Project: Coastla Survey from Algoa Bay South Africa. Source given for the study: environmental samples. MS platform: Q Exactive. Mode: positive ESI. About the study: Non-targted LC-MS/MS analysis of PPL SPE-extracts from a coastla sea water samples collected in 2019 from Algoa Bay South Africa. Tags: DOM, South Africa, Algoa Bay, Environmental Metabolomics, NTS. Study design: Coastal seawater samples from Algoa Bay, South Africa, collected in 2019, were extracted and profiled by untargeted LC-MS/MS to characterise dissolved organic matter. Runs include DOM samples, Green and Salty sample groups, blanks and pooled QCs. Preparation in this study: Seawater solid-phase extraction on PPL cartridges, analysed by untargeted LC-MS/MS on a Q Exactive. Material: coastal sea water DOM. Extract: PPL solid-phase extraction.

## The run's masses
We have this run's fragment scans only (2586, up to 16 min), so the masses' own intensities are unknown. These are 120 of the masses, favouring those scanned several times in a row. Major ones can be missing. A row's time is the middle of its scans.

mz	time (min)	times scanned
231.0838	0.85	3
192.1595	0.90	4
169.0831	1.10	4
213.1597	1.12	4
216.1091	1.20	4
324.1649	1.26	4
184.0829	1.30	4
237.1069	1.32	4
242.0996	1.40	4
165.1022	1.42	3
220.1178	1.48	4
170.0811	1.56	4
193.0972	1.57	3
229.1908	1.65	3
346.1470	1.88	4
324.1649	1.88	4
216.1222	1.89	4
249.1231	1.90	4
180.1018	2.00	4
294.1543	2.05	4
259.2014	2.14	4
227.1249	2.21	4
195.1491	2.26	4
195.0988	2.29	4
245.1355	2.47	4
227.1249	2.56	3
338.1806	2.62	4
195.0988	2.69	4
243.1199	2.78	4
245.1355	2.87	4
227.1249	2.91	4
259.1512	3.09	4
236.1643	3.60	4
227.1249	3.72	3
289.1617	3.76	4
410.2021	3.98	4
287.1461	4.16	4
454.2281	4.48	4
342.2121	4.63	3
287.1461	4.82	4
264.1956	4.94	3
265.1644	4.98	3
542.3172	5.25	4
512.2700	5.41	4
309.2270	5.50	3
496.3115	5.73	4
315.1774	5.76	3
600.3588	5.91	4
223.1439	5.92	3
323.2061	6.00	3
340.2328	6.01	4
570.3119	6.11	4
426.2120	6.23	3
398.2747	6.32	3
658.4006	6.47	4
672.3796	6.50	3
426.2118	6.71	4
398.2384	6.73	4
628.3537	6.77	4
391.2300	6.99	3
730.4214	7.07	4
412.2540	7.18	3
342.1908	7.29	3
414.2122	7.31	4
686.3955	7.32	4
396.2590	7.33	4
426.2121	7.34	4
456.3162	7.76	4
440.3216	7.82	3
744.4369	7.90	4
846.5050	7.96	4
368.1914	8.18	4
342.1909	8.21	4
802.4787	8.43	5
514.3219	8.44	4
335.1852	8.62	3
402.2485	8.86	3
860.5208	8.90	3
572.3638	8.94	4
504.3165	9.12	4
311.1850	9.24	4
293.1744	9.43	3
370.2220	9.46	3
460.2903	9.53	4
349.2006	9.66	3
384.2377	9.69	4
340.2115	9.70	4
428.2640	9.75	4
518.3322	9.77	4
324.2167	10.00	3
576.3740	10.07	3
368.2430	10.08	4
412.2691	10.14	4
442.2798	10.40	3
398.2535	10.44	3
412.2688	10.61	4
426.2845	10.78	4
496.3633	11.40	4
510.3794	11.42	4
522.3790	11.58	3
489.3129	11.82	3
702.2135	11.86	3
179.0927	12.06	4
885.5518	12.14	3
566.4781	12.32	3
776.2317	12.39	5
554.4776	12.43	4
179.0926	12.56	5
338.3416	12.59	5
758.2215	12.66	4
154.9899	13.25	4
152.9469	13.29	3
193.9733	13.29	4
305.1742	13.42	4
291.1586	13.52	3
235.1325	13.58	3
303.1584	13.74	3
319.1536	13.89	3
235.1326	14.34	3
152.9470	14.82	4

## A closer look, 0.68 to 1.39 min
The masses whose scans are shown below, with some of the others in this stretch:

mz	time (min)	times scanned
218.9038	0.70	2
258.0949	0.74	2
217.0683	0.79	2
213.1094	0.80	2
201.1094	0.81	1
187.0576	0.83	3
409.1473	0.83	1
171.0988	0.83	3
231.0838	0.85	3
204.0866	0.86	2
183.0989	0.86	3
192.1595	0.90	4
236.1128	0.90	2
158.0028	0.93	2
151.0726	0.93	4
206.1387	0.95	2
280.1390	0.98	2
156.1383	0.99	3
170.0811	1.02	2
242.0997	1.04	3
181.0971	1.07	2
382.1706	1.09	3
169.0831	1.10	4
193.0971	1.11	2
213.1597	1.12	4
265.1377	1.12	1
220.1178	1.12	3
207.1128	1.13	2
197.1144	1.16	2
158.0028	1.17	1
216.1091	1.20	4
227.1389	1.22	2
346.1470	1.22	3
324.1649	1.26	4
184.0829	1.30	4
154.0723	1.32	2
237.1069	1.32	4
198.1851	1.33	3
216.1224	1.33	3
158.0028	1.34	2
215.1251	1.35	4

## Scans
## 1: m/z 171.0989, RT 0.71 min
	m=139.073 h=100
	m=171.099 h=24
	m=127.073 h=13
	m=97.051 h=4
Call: [M+H]+ of C5H10N6O, probably 2-N-(methoxymethyl)-1,3,5-triazine-2,4,6-triamine, COCNc1nc(N)nc(N)n1. Estimated probability 0.72. Likely class: Triazines.
Candidates for C5H10N6O [M+H]+, with the chance of each: 2-N-(methoxymethyl)-1,3,5-triazine-2,4,6-triamine, COCNc1nc(N)nc(N)n1 0.72; not listed 0.28

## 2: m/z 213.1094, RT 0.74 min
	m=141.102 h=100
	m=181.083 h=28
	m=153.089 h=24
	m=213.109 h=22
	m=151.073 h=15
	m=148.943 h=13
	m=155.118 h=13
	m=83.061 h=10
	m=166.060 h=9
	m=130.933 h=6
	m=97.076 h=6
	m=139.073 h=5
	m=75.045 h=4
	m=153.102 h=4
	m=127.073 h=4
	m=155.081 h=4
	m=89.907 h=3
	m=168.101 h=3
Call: Best ion formula, uncertain: C7H13N6O2+.

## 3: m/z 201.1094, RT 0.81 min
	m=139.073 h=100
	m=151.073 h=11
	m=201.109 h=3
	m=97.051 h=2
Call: Best ion formula, uncertain: C6H13N6O2+. This scan alone may not settle the call. Estimated probability 0.80.
Candidates for C6H12N6O2 [M+H]+, with the chance of each: COCNc1nc(N)nc(NCO)n1 0.30; not listed 0.70

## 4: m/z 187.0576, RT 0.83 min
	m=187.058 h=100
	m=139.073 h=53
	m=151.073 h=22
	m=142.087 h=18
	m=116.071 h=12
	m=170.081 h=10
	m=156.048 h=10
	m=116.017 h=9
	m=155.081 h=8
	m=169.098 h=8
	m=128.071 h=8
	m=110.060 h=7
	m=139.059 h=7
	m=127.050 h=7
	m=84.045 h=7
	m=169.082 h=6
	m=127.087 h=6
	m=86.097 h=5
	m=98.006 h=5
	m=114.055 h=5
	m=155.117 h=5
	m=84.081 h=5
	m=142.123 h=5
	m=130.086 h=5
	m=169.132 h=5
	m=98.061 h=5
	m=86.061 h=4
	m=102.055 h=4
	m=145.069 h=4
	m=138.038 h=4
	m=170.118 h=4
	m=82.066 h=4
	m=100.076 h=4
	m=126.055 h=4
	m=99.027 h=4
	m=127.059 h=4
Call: Small ions: 127.050 C5H7N2O2+, 114.055 C5H8NO2+, 110.060 C6H8NO+. No formula scored well. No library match.

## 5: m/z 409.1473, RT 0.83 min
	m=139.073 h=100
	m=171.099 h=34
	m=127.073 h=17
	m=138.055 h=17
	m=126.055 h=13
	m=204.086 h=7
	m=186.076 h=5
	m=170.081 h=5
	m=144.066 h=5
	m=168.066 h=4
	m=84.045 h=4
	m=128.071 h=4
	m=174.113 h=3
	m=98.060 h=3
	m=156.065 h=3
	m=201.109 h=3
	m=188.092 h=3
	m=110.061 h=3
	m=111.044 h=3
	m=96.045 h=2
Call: Small ions: 138.055 C7H8NO2+, 126.055 C6H8NO2+. No formula scored well. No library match.

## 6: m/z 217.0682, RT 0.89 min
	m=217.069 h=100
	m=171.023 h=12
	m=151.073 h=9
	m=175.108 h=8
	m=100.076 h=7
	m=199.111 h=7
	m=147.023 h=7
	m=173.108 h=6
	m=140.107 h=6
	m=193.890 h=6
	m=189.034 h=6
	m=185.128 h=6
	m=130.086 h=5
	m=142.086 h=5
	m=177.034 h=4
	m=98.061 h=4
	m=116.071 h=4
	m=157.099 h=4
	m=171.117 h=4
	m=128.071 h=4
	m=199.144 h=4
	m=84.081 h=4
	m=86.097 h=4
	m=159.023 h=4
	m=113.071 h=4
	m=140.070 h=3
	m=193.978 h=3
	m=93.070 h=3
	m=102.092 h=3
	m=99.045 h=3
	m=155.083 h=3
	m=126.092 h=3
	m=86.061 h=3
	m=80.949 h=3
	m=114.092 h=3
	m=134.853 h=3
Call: Small ions: 113.071 C5H9N2O+, 98.061 C5H8NO+. No formula scored well. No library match.

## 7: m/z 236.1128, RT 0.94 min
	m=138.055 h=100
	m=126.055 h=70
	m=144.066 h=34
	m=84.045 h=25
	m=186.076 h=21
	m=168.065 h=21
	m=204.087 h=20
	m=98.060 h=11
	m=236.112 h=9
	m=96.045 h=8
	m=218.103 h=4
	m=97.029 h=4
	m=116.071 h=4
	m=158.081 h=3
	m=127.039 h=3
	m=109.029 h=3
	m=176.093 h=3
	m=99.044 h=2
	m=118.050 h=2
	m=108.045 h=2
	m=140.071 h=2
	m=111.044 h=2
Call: [M+H]+ of C9H17NO6; probably Methyl 2-acetamido-2-deoxy-glucopyranoside, COC1OC(CO)C(O)C(O)C1NC(C)=O or a near isomer. Estimated probability 0.78. Likely class: Organooxygen compounds.
Annotated peaks: m/z 84.045 C4H6NO+; m/z 96.045 C5H6NO+; m/z 98.060 C5H8NO+; m/z 126.055 C6H8NO2+; m/z 138.055 C7H8NO2+; m/z 144.066 C6H10NO3+ (loss of C3H8O3); m/z 168.065 C8H10NO3+; m/z 186.076 C8H12NO4+; m/z 204.087 C8H14NO5+ (loss of CH4O); m/z 218.103 C9H16NO5+ (loss of H2O); m/z 236.112 C9H18NO6+ precursor

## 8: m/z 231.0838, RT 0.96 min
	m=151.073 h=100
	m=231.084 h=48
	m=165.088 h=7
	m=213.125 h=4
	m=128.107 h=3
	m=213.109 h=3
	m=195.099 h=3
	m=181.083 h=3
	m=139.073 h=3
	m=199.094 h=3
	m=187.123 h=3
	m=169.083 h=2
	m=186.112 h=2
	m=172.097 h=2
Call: Best ion formula, uncertain: C8H16NaO6+. The call may need more than this one scan. Estimated probability 0.75.
Annotated peaks: m/z 151.073 C7H12NaO2+ (loss of CH4O4); m/z 231.084 C8H16NaO6+ precursor

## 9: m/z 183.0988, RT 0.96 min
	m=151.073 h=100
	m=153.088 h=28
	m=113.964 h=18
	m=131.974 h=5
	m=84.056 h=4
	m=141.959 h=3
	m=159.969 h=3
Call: Best ion formula, uncertain: C6H11N6O+. Possibly formed in the source. Estimated probability 0.85.

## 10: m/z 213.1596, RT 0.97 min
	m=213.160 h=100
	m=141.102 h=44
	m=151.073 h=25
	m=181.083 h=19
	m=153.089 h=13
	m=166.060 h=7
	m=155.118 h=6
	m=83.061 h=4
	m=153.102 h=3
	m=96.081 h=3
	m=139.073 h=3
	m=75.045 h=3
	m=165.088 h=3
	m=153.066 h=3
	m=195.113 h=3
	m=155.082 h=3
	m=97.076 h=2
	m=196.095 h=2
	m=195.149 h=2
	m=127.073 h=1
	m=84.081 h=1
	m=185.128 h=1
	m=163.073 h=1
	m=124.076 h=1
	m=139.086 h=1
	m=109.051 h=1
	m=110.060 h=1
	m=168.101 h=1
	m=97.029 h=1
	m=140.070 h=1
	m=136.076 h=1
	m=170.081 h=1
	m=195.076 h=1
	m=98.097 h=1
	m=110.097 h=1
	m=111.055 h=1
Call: Best ion formula, uncertain: C11H21N2O2+. This ion alone may not settle the call.

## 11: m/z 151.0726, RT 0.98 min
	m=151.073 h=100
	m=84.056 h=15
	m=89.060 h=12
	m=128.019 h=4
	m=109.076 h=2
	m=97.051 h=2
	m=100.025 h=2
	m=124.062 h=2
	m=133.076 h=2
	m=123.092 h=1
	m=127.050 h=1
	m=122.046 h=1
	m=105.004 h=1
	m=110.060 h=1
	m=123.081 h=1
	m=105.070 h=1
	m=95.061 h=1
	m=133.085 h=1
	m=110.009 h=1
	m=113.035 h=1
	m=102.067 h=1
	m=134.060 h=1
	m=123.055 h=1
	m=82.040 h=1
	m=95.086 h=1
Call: Best ion formula, uncertain: C5H7N6+. Possibly formed in the source.

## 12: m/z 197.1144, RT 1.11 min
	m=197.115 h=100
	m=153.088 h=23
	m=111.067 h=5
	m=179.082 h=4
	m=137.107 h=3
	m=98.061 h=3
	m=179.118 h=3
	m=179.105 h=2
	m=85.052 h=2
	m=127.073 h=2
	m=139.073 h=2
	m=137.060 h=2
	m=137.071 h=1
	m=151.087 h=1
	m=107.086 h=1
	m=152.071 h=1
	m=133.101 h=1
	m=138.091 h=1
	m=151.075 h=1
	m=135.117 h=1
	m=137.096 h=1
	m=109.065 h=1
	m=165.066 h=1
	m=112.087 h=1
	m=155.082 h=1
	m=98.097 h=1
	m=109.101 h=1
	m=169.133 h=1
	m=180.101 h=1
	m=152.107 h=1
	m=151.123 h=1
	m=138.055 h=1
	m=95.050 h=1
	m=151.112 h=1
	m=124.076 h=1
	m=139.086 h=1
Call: Ion C7H13N6O+, likely [M+H]+ of C7H12N6O; structure open. Estimated probability 0.87.
Candidates for C7H12N6O [M+H]+, with the chance of each: 6-morpholin-4-yl-1,3,5-triazine-2,4-diamine, Nc1nc(N)nc(N2CCOCC2)n1 0.14; not listed 0.86
Annotated peaks: m/z 111.067 C4H7N4+ (loss of C3H6N2O); m/z 112.087 C5H10N3+ (loss of C2H3N3O); m/z 197.115 C7H13N6O+ precursor

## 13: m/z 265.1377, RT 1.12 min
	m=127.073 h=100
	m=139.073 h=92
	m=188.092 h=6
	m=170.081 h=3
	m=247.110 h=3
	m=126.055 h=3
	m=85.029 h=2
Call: Best ion formula, uncertain: C13H18N3O3+. What was isolated is the M+1 isotope of that ion.

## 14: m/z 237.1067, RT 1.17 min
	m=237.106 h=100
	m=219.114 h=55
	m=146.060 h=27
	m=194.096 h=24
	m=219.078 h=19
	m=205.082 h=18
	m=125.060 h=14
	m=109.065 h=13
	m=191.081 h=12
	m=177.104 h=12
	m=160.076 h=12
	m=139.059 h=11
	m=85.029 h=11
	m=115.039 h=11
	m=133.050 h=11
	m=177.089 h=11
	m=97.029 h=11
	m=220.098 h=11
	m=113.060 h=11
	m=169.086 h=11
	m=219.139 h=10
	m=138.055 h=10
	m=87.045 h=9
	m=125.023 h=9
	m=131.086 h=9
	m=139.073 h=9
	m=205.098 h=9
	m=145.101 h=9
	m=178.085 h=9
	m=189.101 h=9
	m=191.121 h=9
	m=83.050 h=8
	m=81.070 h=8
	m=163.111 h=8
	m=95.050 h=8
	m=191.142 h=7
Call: Ion formula C7H14N6NaO2+; adduct and structure open. This ion alone may not settle the call.

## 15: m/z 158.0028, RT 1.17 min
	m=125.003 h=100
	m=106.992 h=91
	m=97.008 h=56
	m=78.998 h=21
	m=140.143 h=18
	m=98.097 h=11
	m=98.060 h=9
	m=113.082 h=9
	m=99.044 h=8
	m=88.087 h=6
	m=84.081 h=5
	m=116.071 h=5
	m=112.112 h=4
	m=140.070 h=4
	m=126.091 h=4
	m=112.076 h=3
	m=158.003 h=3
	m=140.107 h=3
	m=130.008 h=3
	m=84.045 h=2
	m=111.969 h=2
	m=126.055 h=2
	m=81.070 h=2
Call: No formula scored well. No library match.

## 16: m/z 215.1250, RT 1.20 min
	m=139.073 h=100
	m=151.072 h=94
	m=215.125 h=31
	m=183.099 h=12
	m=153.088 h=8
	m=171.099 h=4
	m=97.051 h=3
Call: Tentatively 2-N,4-N-bis(methoxymethyl)-1,3,5-triazine-2,4,6-triamine, COCNc1nc(N)nc(NCOC)n1 or a related isomer (C7H14N6O2, [M+H]+). Estimated probability 0.51.
Annotated peaks: m/z 183.099 C6H11N6O+ (loss of CH4O); m/z 215.125 C7H15N6O2+ precursor

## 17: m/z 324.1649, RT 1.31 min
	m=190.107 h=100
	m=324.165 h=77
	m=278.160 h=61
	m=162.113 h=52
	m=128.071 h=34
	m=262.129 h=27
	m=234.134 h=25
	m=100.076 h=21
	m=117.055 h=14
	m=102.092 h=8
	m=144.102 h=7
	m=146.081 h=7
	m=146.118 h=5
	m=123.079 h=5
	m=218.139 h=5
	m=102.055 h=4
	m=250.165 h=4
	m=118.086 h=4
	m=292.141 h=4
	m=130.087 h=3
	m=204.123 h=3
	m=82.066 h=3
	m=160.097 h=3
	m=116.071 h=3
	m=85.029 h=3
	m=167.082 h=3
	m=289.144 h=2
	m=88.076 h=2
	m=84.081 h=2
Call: Ion formula C13H26NO8+; adduct and structure open. Estimated probability 0.93. Likely class: Carboxylic acids and derivatives.
Annotated peaks: m/z 100.076 C5H10NO+; m/z 102.055 C4H8NO2+; m/z 102.092 C5H12NO+; m/z 117.055 C5H9O3+; m/z 128.071 C6H10NO2+; m/z 144.102 C7H14NO2+; m/z 146.081 C6H12NO3+; m/z 146.118 C7H16NO2+; m/z 162.113 C7H16NO3+; m/z 190.107 C8H16NO4+; m/z 218.139 C10H20NO4+; m/z 234.134 C10H20NO5+ (loss of C3H6O3); m/z 262.129 C11H20NO6+ (loss of C2H6O2); m/z 278.160 C12H24NO6+ (loss of CH2O2); m/z 324.165 C13H26NO8+ precursor

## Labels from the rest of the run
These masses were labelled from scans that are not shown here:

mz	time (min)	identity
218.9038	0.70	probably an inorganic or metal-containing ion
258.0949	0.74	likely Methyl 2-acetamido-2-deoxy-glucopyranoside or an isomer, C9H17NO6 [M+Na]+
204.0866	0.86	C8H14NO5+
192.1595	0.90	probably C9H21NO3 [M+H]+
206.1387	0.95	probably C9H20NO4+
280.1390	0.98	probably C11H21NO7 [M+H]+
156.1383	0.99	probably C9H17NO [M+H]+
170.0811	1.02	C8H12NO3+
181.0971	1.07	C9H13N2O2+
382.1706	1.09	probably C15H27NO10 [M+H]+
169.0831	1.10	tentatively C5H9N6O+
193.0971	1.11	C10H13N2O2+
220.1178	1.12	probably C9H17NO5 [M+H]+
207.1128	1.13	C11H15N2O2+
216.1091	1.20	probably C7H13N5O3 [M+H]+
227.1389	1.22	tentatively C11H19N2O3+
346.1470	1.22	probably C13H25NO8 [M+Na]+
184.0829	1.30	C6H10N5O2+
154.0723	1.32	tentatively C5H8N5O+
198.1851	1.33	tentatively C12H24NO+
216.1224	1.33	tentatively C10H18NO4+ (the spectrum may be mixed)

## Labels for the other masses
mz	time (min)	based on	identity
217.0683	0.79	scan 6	unassigned
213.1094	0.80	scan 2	tentatively C7H13N6O2+
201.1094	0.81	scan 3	tentatively C6H13N6O2+
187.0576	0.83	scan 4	unassigned
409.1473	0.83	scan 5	unassigned
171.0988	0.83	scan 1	likely 2-N-(methoxymethyl)-1,3,5-triazine-2,4,6-triamine, C5H10N6O [M+H]+
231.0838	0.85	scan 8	tentatively C8H16NaO6+
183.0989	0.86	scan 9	tentatively C6H11N6O+
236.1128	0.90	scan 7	likely Methyl 2-acetamido-2-deoxy-glucopyranoside or an isomer, C9H17NO6 [M+H]+
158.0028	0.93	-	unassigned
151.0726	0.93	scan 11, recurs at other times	tentatively C5H7N6+ (perhaps background, or a peak's tail)
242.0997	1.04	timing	probably [M+Na]+ of the molecule that gives 220.1178 (C9H17NO5)
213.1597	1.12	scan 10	tentatively C11H21N2O2+
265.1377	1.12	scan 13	perhaps an isotope peak of C13H18N3O3+
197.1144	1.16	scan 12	probably C7H12N6O [M+H]+
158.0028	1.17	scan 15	unassigned
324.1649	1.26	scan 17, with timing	probably [M+H]+ of the molecule that gives 346.1470 (C13H25NO8)
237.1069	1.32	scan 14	probably C7H14N6NaO2+
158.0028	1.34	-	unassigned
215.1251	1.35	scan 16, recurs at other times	tentatively 2-N,4-N-bis(methoxymethyl)-1,3,5-triazine-2,4,6-triamine or an isomer, C7H14N6O2 [M+H]+, usually a lab contaminant (perhaps background, or a peak's tail)

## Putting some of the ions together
- At 1.12 min, 2 masses probably come from one molecule, C9H17NO5: 220.1178 [M+H]+ and 242.0997 [M+Na]+.
- At 1.22 min, 2 masses probably come from one molecule, C13H25NO8: 346.1470 [M+Na]+ and 324.1649 [M+H]+.